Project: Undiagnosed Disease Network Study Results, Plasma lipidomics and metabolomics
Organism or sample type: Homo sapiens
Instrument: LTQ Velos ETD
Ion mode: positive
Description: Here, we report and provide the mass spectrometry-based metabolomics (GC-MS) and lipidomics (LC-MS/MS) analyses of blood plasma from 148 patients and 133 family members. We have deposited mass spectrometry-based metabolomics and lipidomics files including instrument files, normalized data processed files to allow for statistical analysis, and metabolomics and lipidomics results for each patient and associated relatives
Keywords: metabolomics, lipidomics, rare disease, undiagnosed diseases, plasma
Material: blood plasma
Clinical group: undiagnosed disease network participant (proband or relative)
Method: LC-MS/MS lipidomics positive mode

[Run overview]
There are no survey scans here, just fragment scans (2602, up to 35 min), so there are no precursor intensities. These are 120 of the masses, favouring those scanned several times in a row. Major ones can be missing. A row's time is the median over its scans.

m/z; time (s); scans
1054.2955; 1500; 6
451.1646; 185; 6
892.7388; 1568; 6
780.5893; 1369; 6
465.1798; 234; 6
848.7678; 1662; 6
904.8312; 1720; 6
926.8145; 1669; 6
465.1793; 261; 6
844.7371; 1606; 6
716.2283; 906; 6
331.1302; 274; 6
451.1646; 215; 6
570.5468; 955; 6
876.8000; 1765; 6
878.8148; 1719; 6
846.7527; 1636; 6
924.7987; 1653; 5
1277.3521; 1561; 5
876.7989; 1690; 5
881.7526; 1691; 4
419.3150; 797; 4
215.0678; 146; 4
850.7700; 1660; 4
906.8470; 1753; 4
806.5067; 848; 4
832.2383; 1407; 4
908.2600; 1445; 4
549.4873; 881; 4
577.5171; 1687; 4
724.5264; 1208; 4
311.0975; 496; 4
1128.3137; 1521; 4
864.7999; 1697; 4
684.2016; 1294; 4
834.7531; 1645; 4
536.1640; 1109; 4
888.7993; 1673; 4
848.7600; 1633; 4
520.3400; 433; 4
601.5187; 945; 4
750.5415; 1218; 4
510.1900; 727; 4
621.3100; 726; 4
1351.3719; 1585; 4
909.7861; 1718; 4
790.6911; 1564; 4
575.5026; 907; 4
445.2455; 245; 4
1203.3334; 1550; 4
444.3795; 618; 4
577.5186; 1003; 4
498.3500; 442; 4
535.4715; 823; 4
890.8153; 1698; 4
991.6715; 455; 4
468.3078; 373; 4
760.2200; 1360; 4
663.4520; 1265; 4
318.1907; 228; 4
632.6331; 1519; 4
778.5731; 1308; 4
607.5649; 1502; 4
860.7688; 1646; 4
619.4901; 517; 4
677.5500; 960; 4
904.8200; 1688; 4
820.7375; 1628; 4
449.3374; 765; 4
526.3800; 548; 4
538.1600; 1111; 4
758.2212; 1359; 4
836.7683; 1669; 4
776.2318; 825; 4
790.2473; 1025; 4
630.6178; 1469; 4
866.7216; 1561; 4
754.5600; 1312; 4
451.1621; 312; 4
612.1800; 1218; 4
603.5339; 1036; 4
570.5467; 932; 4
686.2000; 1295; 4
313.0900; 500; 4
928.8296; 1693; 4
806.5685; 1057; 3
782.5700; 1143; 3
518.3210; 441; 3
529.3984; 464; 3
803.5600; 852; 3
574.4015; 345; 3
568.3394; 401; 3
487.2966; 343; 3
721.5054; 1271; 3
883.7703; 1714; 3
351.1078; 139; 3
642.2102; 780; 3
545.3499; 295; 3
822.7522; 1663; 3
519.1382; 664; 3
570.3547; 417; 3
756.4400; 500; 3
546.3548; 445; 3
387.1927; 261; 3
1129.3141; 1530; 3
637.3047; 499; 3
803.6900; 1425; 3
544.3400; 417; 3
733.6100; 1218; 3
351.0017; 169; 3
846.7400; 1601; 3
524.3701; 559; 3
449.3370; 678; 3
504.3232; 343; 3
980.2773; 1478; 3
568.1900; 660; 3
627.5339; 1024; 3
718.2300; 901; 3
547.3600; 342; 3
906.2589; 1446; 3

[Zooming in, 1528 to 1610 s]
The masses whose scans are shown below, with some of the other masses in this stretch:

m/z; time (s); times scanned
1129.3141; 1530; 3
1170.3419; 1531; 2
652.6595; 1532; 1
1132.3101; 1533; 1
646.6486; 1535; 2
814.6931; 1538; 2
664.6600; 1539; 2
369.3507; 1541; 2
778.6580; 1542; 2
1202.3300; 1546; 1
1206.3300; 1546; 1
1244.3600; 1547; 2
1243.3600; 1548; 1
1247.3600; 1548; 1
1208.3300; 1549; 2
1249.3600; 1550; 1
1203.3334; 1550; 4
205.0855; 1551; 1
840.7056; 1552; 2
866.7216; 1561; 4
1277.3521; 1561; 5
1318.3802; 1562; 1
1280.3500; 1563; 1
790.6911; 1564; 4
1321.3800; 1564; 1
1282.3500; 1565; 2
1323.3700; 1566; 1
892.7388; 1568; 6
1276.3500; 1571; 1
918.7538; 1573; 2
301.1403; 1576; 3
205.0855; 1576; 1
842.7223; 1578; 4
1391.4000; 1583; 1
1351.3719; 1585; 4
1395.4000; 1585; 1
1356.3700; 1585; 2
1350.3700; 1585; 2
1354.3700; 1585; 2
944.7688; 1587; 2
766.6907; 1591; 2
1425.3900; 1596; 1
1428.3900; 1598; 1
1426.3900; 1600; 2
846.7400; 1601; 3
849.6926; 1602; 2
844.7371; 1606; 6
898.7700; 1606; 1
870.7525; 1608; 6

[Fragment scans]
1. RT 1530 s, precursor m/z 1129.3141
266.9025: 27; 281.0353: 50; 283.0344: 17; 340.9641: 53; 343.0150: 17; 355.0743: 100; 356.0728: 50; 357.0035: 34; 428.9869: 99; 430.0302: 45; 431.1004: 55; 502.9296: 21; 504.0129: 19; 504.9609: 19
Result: Likely siloxane background ion. This scan alone may not settle the call.

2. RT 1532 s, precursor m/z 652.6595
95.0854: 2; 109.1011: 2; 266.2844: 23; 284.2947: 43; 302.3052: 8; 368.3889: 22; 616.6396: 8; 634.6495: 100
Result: [M+H]+ of Cer 42:0;O2, C42H85NO3; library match, given at the level the spectrum supports. Only the total of carbons and double bonds is known.
Peak assignments:
  95.0854 = C7H11+
  109.1011 = C8H13+
  266.2844 = C18H36N+
  284.2947 = C18H38NO+
  302.3052 = C18H40NO2+
  368.3889 = C24H50NO+
  616.6396 = C42H82NO+
  634.6495 = C42H84NO2+

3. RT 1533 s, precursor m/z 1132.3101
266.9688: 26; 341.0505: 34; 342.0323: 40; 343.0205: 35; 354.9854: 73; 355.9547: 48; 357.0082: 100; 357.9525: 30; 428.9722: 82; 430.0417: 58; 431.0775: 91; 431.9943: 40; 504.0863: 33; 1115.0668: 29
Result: Likely siloxane background ion. This scan alone may not settle the call.

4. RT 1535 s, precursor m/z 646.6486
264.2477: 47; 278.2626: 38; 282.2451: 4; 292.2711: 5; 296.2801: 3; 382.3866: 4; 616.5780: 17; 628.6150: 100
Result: Ion formula probably C43H84NO2+. This scan alone may not settle the call.

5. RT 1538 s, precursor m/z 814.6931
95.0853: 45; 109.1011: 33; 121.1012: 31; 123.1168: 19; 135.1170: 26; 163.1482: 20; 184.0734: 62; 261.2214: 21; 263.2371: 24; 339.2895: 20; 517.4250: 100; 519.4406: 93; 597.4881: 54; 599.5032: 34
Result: triacylglycerol; TG 48:5; C51H88O6; [M+NH4]+. Only the total of carbons and double bonds is known.
Peak assignments:
  95.0853 = C7H11+
  109.1011 = C8H13+
  121.1012 = C9H13+
  123.1168 = C9H15+
  135.1170 = C10H15+
  163.1482 = C12H19+
  261.2214 = C18H29O+
  263.2371 = C18H31O+
  339.2895 = C21H39O3+
  517.4250 = C33H57O4+
  519.4406 = C33H59O4+
  597.4881 = C39H65O4+
  599.5032 = C39H67O4+

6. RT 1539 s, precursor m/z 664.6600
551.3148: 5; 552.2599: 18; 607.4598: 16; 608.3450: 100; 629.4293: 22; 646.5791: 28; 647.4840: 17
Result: Ion formula probably C43H86NO3+. This scan alone may not settle the call. Some main peaks are unassigned, so the spectrum may be mixed.

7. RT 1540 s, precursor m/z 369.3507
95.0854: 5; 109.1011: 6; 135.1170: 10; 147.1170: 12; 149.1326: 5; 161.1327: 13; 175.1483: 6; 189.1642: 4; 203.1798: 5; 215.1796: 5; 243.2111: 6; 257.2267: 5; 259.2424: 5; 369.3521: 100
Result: The ion is C27H45+. Class: Steroids and steroid derivatives.
Peak assignments:
  95.0854 = C7H11+
  109.1011 = C8H13+
  135.1170 = C10H15+
  147.1170 = C11H15+
  149.1326 = C11H17+
  161.1327 = C12H17+
  175.1483 = C13H19+
  189.1642 = C14H21+
  203.1798 = C15H23+
  215.1796 = C16H23+
  243.2111 = C18H27+
  257.2267 = C19H29+
  259.2424 = C19H31+
  369.3521 = precursor

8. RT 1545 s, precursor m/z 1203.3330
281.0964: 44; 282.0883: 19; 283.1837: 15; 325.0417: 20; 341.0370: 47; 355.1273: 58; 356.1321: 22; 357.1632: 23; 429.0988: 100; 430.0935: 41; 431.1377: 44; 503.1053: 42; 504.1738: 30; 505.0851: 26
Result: Likely siloxane background ion. This scan alone may not settle the call.

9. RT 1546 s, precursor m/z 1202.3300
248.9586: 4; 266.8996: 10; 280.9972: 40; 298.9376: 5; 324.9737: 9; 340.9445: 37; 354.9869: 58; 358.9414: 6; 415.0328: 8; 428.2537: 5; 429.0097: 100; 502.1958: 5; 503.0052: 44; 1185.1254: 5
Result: Likely siloxane background ion. This scan alone may not settle the call.

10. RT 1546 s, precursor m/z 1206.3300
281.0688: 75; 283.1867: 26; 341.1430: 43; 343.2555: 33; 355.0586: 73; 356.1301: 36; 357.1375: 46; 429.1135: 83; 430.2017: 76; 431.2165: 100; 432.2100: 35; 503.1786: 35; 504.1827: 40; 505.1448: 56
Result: Likely siloxane background ion. This scan alone may not settle the call.

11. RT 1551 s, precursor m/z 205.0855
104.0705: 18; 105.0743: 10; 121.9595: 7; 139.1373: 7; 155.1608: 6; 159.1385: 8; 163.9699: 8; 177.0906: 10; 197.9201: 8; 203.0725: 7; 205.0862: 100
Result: Ion formula probably C12H13O3+. This scan alone may not settle the call.

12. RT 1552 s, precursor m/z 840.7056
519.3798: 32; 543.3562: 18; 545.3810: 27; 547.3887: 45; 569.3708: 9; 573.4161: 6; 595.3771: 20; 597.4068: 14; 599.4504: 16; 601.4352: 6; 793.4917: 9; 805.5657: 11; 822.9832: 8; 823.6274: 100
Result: Ion formula probably C53H94NO6+. Some main peaks are unassigned, so the spectrum may be mixed.

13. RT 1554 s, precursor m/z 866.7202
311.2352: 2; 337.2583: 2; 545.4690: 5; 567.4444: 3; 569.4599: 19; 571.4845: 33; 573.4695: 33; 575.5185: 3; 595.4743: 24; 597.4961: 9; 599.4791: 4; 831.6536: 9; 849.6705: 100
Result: Ion formula probably C55H96NO6+. This scan alone may not settle the call.

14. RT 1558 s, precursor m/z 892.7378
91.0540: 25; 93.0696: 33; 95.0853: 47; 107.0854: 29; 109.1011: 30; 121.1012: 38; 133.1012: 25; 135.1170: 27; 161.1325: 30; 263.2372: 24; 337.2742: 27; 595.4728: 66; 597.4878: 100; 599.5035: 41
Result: [M+NH4]+ of TG 54:8, C57H94O6 (rule-based lipid annotation). Only the total of carbons and double bonds is known.
Peak assignments:
  91.0540 = C7H7+
  93.0696 = C7H9+
  95.0853 = C7H11+
  107.0854 = C8H11+
  109.1011 = C8H13+
  121.1012 = C9H13+
  133.1012 = C10H13+
  135.1170 = C10H15+
  161.1325 = C12H17+
  263.2372 = C18H31O+
  337.2742 = C21H37O3+
  595.4728 = C39H63O4+
  597.4878 = C39H65O4+
  599.5035 = C39H67O4+

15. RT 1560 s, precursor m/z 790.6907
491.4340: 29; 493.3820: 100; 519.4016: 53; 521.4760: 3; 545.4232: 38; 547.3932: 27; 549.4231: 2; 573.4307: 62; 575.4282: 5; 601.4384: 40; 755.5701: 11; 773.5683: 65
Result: Ion formula probably C49H92NO6+. Some main peaks are unassigned, so the spectrum may be mixed.

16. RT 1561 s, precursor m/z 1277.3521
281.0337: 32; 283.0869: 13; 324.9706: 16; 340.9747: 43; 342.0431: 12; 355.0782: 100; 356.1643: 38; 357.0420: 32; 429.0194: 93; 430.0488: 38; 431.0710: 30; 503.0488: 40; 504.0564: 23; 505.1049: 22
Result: Likely siloxane background ion. This scan alone may not settle the call.

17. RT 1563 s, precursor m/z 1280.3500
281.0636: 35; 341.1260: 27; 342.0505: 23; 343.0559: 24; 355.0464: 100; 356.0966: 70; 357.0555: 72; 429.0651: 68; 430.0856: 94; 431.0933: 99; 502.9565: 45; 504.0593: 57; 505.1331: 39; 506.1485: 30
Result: Likely siloxane background ion. This scan alone may not settle the call.

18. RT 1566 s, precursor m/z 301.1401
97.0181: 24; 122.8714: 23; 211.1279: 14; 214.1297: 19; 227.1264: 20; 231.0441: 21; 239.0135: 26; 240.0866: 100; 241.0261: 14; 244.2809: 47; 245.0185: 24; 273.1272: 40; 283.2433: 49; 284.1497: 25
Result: Ion formula probably C16H22NaO4+. This scan alone may not settle the call.

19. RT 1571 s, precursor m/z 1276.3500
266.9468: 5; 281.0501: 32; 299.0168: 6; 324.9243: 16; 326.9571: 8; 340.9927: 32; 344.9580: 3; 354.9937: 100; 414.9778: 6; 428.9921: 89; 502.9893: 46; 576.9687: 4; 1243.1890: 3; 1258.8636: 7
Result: Likely siloxane background ion. This scan alone may not settle the call.

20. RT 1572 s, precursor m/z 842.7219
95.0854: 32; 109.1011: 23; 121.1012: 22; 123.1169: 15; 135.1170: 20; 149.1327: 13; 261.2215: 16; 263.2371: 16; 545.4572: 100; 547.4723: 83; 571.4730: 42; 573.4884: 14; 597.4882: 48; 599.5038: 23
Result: triacylglycerol; TG 50:5; C53H92O6; [M+NH4]+. Only the total of carbons and double bonds is known.
Peak assignments:
  95.0854 = C7H11+
  109.1011 = C8H13+
  121.1012 = C9H13+
  123.1169 = C9H15+
  135.1170 = C10H15+
  149.1327 = C11H17+
  261.2215 = C18H29O+
  263.2371 = C18H31O+
  545.4572 = C35H61O4+
  547.4723 = C35H63O4+
  571.4730 = C37H63O4+
  573.4884 = C37H65O4+
  597.4882 = C39H65O4+
  599.5038 = C39H67O4+

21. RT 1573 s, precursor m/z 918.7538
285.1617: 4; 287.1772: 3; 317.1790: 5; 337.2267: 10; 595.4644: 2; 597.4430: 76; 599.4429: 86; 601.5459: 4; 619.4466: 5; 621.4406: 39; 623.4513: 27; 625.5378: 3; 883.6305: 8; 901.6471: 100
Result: The ion is C59H100NO6+. This scan alone may not settle the call. Some main peaks are unassigned, so the spectrum may be mixed.

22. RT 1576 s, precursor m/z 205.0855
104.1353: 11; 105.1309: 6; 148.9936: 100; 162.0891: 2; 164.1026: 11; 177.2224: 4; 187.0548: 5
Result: Ion formula probably C12H13O3+. Some main peaks are unassigned, so the spectrum may be mixed.

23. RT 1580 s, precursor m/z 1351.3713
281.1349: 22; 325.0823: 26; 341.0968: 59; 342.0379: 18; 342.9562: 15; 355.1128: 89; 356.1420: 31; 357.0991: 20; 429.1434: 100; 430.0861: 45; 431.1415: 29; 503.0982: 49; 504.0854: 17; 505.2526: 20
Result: Likely siloxane background ion. This scan alone may not settle the call.

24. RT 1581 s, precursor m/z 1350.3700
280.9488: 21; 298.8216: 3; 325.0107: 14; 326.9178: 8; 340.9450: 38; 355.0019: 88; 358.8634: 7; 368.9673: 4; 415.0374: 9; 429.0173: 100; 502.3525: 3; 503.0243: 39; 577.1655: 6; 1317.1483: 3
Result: Likely siloxane background ion. This scan alone may not settle the call.

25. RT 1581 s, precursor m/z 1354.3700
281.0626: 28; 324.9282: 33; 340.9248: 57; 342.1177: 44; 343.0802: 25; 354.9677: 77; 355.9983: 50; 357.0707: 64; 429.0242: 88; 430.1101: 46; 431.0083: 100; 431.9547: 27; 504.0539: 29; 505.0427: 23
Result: Likely siloxane background ion. This scan alone may not settle the call.

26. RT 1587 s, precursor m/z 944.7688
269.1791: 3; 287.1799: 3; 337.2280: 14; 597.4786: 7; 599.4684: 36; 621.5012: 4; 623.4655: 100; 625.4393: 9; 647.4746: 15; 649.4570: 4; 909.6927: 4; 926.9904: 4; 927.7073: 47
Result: Ion formula probably C61H102NO6+.
Peak assignments:
  599.4684 = C38H63O5+
  623.4655 = C40H63O5+

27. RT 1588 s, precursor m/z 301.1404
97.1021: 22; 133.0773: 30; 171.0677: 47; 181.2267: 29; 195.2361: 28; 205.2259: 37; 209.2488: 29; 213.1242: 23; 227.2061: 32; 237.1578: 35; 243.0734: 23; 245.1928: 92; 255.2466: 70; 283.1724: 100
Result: Ion formula probably C16H22NaO4+. This scan alone may not settle the call.

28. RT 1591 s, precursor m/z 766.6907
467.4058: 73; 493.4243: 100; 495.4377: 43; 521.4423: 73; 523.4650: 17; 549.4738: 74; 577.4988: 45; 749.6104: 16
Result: The ion is C47H92NO6+.
Peak assignments:
  493.4243 = C31H57O4+
  521.4423 = C32H59NO4+•
  549.4738 = C34H63NO4+•

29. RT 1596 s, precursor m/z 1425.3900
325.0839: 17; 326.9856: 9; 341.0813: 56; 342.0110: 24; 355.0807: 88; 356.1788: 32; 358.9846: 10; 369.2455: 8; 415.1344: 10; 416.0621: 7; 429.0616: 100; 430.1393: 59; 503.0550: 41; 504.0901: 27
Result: Likely siloxane background ion. This scan alone may not settle the call.

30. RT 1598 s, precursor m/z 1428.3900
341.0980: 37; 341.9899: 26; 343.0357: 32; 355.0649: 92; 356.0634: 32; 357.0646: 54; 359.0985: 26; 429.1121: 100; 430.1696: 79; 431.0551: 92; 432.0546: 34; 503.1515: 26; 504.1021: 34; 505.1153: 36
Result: Likely siloxane background ion. This scan alone may not settle the call.

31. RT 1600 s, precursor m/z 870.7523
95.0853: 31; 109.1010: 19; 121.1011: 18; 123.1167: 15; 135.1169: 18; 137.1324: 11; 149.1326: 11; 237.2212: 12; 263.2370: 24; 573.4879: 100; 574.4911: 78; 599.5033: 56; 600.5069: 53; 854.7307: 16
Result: Lipid: TG 52:5 (C55H96O6, [M+NH4]+). Only the total of carbons and double bonds is known.
Peak assignments:
  95.0853 = C7H11+
  109.1010 = C8H13+
  121.1011 = C9H13+
  123.1167 = C9H15+
  135.1169 = C10H15+
  137.1324 = C10H17+
  149.1326 = C11H17+
  237.2212 = C16H29O+
  263.2370 = C18H31O+
  573.4879 = C37H65O4+
  599.5033 = C39H67O4+

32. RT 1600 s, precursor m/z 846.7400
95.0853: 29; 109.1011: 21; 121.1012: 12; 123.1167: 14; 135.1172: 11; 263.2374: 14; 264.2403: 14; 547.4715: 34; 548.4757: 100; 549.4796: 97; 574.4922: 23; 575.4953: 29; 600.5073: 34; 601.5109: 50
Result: The ion is C53H98NO6+. The selected precursor is its M+2 isotope peak.

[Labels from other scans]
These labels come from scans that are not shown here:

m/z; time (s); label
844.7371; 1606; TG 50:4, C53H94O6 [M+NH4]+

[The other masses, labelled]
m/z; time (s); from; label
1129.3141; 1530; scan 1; probably a siloxane background ion
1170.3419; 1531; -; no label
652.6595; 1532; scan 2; putatively Cer 42:0;O2, C42H85NO3 [M+H]+
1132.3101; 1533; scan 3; probably a siloxane background ion
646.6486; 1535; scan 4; tentatively C43H84NO2+
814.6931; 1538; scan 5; TG 48:5, C51H88O6 [M+NH4]+
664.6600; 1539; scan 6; tentatively C43H86NO3+ (the spectrum may be mixed)
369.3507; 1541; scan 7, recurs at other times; C27H45+ (perhaps background, or a peak's tail)
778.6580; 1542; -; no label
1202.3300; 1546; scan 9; probably a siloxane background ion
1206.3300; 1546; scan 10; probably a siloxane background ion
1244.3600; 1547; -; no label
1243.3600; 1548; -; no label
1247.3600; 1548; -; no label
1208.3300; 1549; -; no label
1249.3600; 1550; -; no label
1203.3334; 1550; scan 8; probably a siloxane background ion
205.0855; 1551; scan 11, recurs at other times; tentatively C12H13O3+ (perhaps background, or a peak's tail)
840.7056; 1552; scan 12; tentatively C53H94NO6+ (the spectrum may be mixed)
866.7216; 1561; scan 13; tentatively C55H96NO6+
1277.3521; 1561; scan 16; probably a siloxane background ion
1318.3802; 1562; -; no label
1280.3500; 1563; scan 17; probably a siloxane background ion
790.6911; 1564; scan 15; tentatively C49H92NO6+ (the spectrum may be mixed)
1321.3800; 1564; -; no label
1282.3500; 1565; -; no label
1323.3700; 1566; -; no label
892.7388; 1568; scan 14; TG 54:8, C57H94O6 [M+NH4]+
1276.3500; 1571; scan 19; probably a siloxane background ion
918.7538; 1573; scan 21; probably C59H100NO6+ (the spectrum may be mixed)
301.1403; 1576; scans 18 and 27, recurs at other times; tentatively C16H22NaO4+ (perhaps background, or a peak's tail)
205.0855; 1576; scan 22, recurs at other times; tentatively C12H13O3+ (the spectrum may be mixed) (perhaps background, or a peak's tail)
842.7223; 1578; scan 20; TG 50:5, C53H92O6 [M+NH4]+
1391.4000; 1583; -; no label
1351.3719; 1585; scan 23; probably a siloxane background ion
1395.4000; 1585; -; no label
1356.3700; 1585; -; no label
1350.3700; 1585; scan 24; probably a siloxane background ion
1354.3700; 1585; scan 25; probably a siloxane background ion
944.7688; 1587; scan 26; tentatively C61H102NO6+
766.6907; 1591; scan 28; C47H92NO6+
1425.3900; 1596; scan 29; probably a siloxane background ion
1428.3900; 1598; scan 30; probably a siloxane background ion
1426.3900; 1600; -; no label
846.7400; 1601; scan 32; perhaps an isotope peak of C53H98NO6+
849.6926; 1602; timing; probably [M+Na]+ of the molecule that gives 844.7371 (TG 50:4)
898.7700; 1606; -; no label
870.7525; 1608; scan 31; TG 52:5, C55H96O6 [M+NH4]+

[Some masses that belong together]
- At 1606 s, 2 masses probably come from one molecule, TG 50:4 (C53H94O6): 844.7371 [M+NH4]+ and 849.6926 [M+Na]+.